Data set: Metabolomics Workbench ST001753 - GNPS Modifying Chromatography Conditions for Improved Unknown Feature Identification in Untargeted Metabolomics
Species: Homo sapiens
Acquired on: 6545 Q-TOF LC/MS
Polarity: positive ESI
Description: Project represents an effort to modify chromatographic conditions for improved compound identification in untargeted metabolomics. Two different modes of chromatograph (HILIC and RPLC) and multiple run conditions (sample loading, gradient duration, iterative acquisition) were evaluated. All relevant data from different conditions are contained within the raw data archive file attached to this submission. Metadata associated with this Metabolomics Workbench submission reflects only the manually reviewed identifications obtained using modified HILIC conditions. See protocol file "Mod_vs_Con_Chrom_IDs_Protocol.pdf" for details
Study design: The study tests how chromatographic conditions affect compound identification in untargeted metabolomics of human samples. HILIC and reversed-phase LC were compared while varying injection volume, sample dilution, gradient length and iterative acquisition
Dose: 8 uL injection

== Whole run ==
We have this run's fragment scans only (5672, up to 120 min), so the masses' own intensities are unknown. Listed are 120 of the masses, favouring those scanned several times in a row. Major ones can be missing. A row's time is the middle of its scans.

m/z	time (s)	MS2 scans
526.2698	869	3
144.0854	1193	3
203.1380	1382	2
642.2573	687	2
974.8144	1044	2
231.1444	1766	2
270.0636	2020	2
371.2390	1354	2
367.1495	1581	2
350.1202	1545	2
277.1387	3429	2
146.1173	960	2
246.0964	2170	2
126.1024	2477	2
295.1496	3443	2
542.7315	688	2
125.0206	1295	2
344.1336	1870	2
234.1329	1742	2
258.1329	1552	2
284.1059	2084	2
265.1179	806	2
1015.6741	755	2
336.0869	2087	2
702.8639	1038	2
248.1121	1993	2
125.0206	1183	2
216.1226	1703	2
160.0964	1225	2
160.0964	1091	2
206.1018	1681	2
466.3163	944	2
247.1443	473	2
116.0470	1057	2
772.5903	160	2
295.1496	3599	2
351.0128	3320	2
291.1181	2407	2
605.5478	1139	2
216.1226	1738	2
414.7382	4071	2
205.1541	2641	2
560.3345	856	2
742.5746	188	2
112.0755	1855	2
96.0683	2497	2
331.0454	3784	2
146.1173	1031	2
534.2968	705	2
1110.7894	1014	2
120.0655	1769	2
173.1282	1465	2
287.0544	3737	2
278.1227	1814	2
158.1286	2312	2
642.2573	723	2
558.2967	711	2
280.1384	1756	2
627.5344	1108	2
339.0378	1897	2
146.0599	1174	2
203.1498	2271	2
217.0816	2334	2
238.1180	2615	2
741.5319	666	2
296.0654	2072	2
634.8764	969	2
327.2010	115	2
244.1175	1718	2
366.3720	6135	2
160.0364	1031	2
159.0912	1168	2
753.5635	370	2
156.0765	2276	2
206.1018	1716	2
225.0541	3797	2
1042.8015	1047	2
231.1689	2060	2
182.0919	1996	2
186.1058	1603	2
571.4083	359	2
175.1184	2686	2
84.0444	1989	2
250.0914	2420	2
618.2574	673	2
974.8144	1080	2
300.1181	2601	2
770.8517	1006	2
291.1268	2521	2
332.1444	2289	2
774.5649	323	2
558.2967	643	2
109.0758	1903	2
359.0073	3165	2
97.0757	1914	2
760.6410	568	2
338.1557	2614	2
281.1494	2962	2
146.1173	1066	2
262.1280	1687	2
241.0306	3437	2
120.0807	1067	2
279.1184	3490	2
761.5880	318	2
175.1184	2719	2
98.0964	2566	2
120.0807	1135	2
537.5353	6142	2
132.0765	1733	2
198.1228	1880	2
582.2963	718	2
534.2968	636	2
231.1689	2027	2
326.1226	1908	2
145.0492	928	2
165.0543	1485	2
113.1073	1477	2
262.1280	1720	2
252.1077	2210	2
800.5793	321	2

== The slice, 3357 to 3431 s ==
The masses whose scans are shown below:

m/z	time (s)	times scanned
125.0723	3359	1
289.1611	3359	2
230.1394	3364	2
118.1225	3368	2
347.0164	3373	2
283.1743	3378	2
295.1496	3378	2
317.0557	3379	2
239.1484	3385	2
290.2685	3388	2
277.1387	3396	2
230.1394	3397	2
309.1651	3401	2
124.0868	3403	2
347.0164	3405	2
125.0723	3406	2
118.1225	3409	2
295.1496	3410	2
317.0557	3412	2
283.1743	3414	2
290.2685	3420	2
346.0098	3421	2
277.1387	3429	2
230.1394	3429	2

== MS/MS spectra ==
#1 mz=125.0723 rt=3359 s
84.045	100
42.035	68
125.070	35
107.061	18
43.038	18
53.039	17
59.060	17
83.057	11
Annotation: Mass differences fit H2O to 107.061. By mass alone: 84.045 C4H6NO+, 53.039 C4H5+. Formula: undetermined. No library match.

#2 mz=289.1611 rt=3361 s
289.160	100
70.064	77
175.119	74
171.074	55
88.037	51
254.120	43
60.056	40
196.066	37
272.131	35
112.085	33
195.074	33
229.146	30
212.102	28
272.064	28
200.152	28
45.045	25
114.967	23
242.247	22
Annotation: Best ion formula, uncertain: C10H21N6O4+.

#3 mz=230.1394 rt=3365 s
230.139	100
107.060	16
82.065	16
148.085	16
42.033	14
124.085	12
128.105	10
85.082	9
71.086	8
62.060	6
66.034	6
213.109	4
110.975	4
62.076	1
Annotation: Composition C12H16N5+; not identified further. Likely class: Diazines. This scan alone may not settle the call.
Assigned peaks: 42.033 = C2H4N+ (C10H12N4 lost); 66.034 = C4H4N+ (C8H12N4 lost); 71.086 = C5H11+ (C7H5N5 lost); 82.065 = C5H8N+ (C7H8N4 lost); 107.060 = C6H7N2+ (C6H9N3 lost); 230.139 = C12H16N5+ (precursor)

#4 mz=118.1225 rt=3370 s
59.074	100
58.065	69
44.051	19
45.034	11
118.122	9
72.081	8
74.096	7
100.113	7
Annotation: [M+H]+ of C6H15NO, probably N,N-Diethylethanolamine, CCN(CC)CCO.
Assigned peaks: 45.034 = C2H5O+ (C4H11N lost); 58.065 = C3H8N+ (C3H8O lost); 72.081 = C4H10N+ (C2H6O lost); 74.096 = C4H12N+ (C2H4O lost); 100.113 = C6H14N+ (H2O lost); 118.122 = C6H16NO+ (precursor)
Possible structures for C6H15NO [M+H]+ (probability): 0.80 N,N-Diethylethanolamine, CCN(CC)CCO; 0.20 not listed

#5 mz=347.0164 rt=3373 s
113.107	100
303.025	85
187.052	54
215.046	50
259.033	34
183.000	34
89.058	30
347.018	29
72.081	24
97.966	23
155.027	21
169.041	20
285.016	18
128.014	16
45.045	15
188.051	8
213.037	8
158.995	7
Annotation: Best ion formula, uncertain: C17H8NaO7+. This scan alone may not settle the call. Some main peaks are unassigned, so the spectrum may be mixed.

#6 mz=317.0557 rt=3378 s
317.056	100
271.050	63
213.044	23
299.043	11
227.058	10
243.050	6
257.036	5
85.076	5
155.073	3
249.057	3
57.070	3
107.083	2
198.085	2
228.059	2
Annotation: Mass differences fit CH2O2 to 271.050. By mass alone: 85.076 C4H9N2+. Tentative formulas, best first: C13H14N2NaO4S+ 0.13. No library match.

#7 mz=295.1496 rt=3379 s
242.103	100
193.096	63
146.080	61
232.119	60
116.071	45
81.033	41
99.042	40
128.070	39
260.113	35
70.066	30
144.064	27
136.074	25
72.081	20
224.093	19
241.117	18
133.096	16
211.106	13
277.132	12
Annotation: Best ion formula, uncertain: C11H23N2O7+. This scan alone may not settle the call.
Assigned peaks: 70.066 = C4H8N+; 72.081 = C4H10N+; 81.033 = C5H5O+; 116.071 = C5H10NO2+ (C6H13NO5 lost); 128.070 = C6H10NO2+ (C5H13NO5 lost); 133.096 = C5H13N2O2+ (C6H10O5 lost); 144.064 = C6H10NO3+ (C5H13NO4 lost); 146.080 = C6H12NO3+ (C5H11NO4 lost); 193.096 = C10H13N2O2+; 241.117 = C11H17N2O4+ (3 H2O lost); 242.103 = C11H16NO5+ (2 H2O + NH3 lost); 260.113 = C11H18NO6+ (H2O + NH3 lost)

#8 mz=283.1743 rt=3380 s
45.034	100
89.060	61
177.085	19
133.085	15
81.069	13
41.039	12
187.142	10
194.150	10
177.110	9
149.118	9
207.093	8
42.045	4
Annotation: Tentatively Hexaethylene glycol, OCCOCCOCCOCCOCCOCCO (C12H26O7, [M+H]+).
Assigned peaks: 41.039 = C3H5+; 45.034 = C2H5O+; 81.069 = C6H9+; 89.060 = C4H9O2+ (C8H18O5 lost); 133.085 = C6H13O3+ (C6H14O4 lost); 149.118 = C7H17O3+ (C5H10O4 lost)
Possible structures for C12H26O7 [M+H]+ (probability): 0.67 Hexaethylene glycol, OCCOCCOCCOCCOCCOCCO; 0.33 not listed

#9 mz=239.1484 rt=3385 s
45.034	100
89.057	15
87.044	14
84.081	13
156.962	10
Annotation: By mass alone: 84.081 C5H10N+, 45.034 C2H5O+. Tentative formulas, best first: C11H19N4O2+ 0.09. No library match.

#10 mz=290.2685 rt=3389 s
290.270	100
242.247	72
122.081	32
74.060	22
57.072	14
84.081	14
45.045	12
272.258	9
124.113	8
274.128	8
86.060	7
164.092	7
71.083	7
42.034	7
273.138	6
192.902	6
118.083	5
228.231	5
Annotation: Composition C16H36NO3+; not identified further.
Assigned peaks: 42.034 = C2H4N+; 74.060 = C3H8NO+; 84.081 = C5H10N+; 86.060 = C4H8NO+; 122.081 = C4H12NO3+ (C12H24 lost); 124.113 = C8H14N+; 228.231 = C14H30NO+ (C2H6O2 lost); 242.247 = C15H32NO+ (CH4O2 lost); 272.258 = C16H34NO2+ (H2O lost); 290.270 = C16H36NO3+ (precursor)

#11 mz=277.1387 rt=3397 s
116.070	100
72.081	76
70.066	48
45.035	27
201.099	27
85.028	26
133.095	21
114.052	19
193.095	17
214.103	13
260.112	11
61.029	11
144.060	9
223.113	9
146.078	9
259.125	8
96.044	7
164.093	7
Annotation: C11H21N2O6+; most likely C11H20N2O6 as [M+H]+. No structure assigned.
Assigned peaks: 61.029 = C2H5O2+; 70.066 = C4H8N+; 72.081 = C4H10N+; 85.028 = C4H5O2+ (C7H16N2O4 lost); 96.044 = C5H6NO+ (C6H15NO5 lost); 116.070 = C5H10NO2+ (C6H11NO4 lost); 260.112 = C11H18NO6+ (NH3 lost)

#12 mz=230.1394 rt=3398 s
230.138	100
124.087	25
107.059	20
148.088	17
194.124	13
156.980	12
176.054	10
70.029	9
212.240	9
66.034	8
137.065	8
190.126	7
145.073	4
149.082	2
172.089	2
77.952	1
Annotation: By mass alone: 70.029 C3H4NO+, 66.034 C4H4N+. Formula: undetermined. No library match.

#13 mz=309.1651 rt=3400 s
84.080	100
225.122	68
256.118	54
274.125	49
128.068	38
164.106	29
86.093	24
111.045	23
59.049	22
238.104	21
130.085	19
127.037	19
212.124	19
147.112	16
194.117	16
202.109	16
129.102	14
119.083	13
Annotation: Tentatively fructosyl-lysine, NC(CCCCNCC(=O)C(O)C(O)C(O)CO)C(=O)O (C12H24N2O7, [M+H]+). This scan alone may not settle the call.
Assigned peaks: 59.049 = C3H7O+; 84.080 = C5H10N+; 129.102 = C6H13N2O+ (C6H12O6 lost); 147.112 = C6H15N2O2+ (C6H10O5 lost); 194.117 = C11H16NO2+; 225.122 = C11H17N2O3+; 256.118 = C12H18NO5+ (2 H2O + NH3 lost)
Possible structures for C12H24N2O7 [M+H]+ (probability): 0.70 fructosyl-lysine, NC(CCCCNCC(=O)C(O)C(O)C(O)CO)C(=O)O; 0.05 NCCCCC(NCC(=O)C(O)C(O)C(O)CO)C(=O)O; 0.25 not listed

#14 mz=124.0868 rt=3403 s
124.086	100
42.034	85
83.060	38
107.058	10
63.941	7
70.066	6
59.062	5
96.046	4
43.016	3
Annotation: Composition C6H10N3+; not identified further.
Assigned peaks: 42.034 = C2H4N+ (C4H6N2 lost); 83.060 = C4H7N2+ (C2H3N lost); 124.086 = C6H10N3+ (precursor)

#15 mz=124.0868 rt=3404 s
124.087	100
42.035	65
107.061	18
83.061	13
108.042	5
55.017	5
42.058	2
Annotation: Composition C6H10N3+; not identified further.
Assigned peaks: 42.035 = C2H4N+ (C4H6N2 lost); 83.061 = C4H7N2+ (C2H3N lost); 107.061 = C6H7N2+ (NH3 lost); 124.087 = C6H10N3+ (precursor)

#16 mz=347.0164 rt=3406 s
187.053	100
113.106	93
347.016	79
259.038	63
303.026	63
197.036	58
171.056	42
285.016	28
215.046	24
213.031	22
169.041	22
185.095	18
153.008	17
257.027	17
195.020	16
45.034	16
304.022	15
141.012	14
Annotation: Mass differences fit CO2 to 303.026. By mass alone: 45.034 C2H5O+. Formula: undetermined. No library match.

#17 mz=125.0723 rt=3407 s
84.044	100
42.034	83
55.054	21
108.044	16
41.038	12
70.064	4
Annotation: Composition C6H9N2O+; not identified further.
Assigned peaks: 41.038 = C3H5+ (C3H4N2O lost); 42.034 = C2H4N+ (C4H5NO lost); 55.054 = C4H7+ (C2H2N2O lost); 84.044 = C4H6NO+ (C2H3N lost); 108.044 = C6H6NO+ (NH3 lost)

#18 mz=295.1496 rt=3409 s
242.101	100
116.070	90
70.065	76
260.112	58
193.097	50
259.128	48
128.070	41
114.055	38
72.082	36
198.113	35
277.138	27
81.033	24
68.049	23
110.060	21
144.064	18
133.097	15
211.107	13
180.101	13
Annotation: C11H23N2O7+; most likely C11H22N2O7 as [M+H]+. No structure assigned.
Assigned peaks: 68.049 = C4H6N+; 70.065 = C4H8N+; 81.033 = C5H5O+; 110.060 = C6H8NO+; 114.055 = C5H8NO2+ (C6H15NO5 lost); 116.070 = C5H10NO2+ (C6H13NO5 lost); 128.070 = C6H10NO2+ (C5H13NO5 lost); 133.097 = C5H13N2O2+ (C6H10O5 lost); 180.101 = C10H14NO2+; 193.097 = C10H13N2O2+; 198.113 = C10H16NO3+; 211.107 = C10H15N2O3+; 242.101 = C11H16NO5+ (2 H2O + NH3 lost); 259.128 = C11H19N2O5+ (2 H2O lost); 260.112 = C11H18NO6+ (H2O + NH3 lost); 277.138 = C11H21N2O6+ (H2O lost)
Possible structures for C11H22N2O7 [M+H]+ (probability): 0.18 NCCCC(NCC(=O)C(O)C(O)C(O)CO)C(=O)O; 0.08 NC(CCCNCC(=O)C(O)C(O)C(O)CO)C(=O)O (in silico); 0.74 not listed

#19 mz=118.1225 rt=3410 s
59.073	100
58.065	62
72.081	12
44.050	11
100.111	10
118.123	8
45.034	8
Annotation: [M+H]+ of C6H15NO, probably N,N-Diethylethanolamine, CCN(CC)CCO.
Assigned peaks: 44.050 = C2H6N+ (C4H10O lost); 45.034 = C2H5O+ (C4H11N lost); 58.065 = C3H8N+ (C3H8O lost); 72.081 = C4H10N+ (C2H6O lost); 100.111 = C6H14N+ (H2O lost); 118.123 = C6H16NO+ (precursor)
Possible structures for C6H15NO [M+H]+ (probability): 0.80 N,N-Diethylethanolamine, CCN(CC)CCO; 0.20 not listed

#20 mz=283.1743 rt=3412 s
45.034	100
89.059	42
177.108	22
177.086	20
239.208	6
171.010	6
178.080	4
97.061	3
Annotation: [M+H]+ of C12H26O7, probably Hexaethylene glycol, OCCOCCOCCOCCOCCOCCO. This scan alone may not settle the call.
Assigned peaks: 45.034 = C2H5O+; 89.059 = C4H9O2+ from *CCOCCO
Possible structures for C12H26O7 [M+H]+ (probability): 0.81 Hexaethylene glycol, OCCOCCOCCOCCOCCOCCO; 0.19 not listed

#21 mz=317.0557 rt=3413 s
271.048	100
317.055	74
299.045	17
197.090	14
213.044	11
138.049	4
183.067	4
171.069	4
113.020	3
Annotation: Best ion formula, uncertain: C13H12F3N2O2S+. This scan alone may not settle the call.
Assigned peaks: 271.048 = C12H11F2NO2S+•; 299.045 = C13H10F3N2OS+ (H2O lost); 317.055 = C13H12F3N2O2S+ (precursor)
Possible structures for C13H11F3N2O2S [M+H]+ (probability): 0.22 CC(C(=O)O)c1ccc(Nc2nc(C(F)(F)F)cs2)cc1; 0.78 not listed

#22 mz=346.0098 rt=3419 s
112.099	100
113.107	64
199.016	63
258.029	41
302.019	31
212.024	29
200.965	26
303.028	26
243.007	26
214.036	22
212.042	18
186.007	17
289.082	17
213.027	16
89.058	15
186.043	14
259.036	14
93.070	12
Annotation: Mass differences fit CO2 to 302.019. By mass alone: 113.107 C6H13N2+, 93.070 C7H9+. Formula: undetermined. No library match.

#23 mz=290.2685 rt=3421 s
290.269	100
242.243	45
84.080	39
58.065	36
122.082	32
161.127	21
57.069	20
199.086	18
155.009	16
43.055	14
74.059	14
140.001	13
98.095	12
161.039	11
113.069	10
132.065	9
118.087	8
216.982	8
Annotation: Best ion formula, uncertain: C16H36NO3+.

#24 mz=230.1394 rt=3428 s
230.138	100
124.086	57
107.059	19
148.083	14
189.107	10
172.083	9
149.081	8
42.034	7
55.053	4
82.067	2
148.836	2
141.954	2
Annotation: By mass alone: 124.086 C6H10N3+, 55.053 C4H7+, 42.034 C2H4N+. Formula: undetermined. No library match.

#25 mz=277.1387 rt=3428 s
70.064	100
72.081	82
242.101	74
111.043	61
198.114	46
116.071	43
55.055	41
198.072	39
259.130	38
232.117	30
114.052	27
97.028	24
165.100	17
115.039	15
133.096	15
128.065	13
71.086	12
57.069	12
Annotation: Best ion formula, uncertain: C11H21N2O6+.
Assigned peaks: 55.055 = C4H7+; 57.069 = C4H9+; 70.064 = C4H8N+; 71.086 = C5H11+; 72.081 = C4H10N+; 97.028 = C5H5O2+ (C6H16N2O4 lost); 111.043 = C6H7O2+ (C5H14N2O4 lost); 115.039 = C5H7O3+ (C6H14N2O3 lost); 116.071 = C5H10NO2+ (C6H11NO4 lost); 232.117 = C10H18NO5+ (CH3NO lost); 242.101 = C11H16NO5+ (H2O + NH3 lost)

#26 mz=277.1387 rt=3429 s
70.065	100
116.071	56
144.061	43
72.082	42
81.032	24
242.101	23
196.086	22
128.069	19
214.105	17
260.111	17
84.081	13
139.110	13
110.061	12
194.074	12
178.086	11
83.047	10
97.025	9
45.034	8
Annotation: Composition C11H21N2O6+; not identified further. Likely class: Carboxylic acids and derivatives.
Assigned peaks: 45.034 = C2H5O+; 70.065 = C4H8N+; 72.082 = C4H10N+; 84.081 = C5H10N+ (C6H11NO6 lost); 116.071 = C5H10NO2+ (C6H11NO4 lost); 178.086 = C10H12NO2+; 242.101 = C11H16NO5+ (H2O + NH3 lost); 260.111 = C11H18NO6+ (NH3 lost)
Possible structures for C11H22N2O7 [M+H-H2O]+ (probability): 0.13 NC(CCCNCC(=O)C(O)C(O)C(O)CO)C(=O)O (in silico); 0.09 NC(CCCNCC1(O)OCC(O)C(O)C1O)C(=O)O; 0.04 NC(CCCNCC1(O)OC(CO)C(O)C1O)C(=O)O (in silico); 0.04 NCCCC(NCC(=O)C(O)C(O)C(O)CO)C(=O)O; 0.70 not listed

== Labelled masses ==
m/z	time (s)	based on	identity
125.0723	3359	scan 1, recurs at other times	unassigned (perhaps background, or a peak's tail)
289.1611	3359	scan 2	tentatively C10H21N6O4+
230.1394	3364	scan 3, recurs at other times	probably C12H16N5+ (perhaps background, or a peak's tail)
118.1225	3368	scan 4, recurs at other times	likely N,N-Diethylethanolamine, C6H15NO [M+H]+, usually a lab contaminant (perhaps background, or a peak's tail)
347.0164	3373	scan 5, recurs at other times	tentatively C17H8NaO7+ (the spectrum may be mixed) (perhaps background, or a peak's tail)
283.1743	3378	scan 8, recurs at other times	tentatively Hexaethylene glycol, C12H26O7 [M+H]+, usually a lab contaminant (perhaps background, or a peak's tail)
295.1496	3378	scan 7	tentatively C11H23N2O7+
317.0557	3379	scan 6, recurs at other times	unassigned (perhaps background, or a peak's tail)
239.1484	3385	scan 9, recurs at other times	unassigned (perhaps background, or a peak's tail)
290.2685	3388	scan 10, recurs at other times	C16H36NO3+ (perhaps background, or a peak's tail)
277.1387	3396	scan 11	probably C11H20N2O6 [M+H]+
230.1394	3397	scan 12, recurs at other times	unassigned (perhaps background, or a peak's tail)
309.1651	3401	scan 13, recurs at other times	tentatively fructosyl-lysine, C12H24N2O7 [M+H]+ (perhaps background, or a peak's tail)
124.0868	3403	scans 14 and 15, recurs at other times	C6H10N3+ (perhaps background, or a peak's tail)
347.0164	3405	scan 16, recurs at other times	unassigned (perhaps background, or a peak's tail)
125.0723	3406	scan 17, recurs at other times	C6H9N2O+ (perhaps background, or a peak's tail)
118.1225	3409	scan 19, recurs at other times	likely N,N-Diethylethanolamine, C6H15NO [M+H]+, usually a lab contaminant (perhaps background, or a peak's tail)
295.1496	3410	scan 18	probably C11H22N2O7 [M+H]+
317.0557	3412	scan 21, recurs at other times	tentatively C13H12F3N2O2S+ (perhaps background, or a peak's tail)
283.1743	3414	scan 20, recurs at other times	likely Hexaethylene glycol, C12H26O7 [M+H]+, usually a lab contaminant (perhaps background, or a peak's tail)
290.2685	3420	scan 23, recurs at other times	tentatively C16H36NO3+ (perhaps background, or a peak's tail)
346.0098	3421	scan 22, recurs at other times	unassigned (perhaps background, or a peak's tail)
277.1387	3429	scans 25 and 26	tentatively C11H21N2O6+
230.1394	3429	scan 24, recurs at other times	unassigned (perhaps background, or a peak's tail)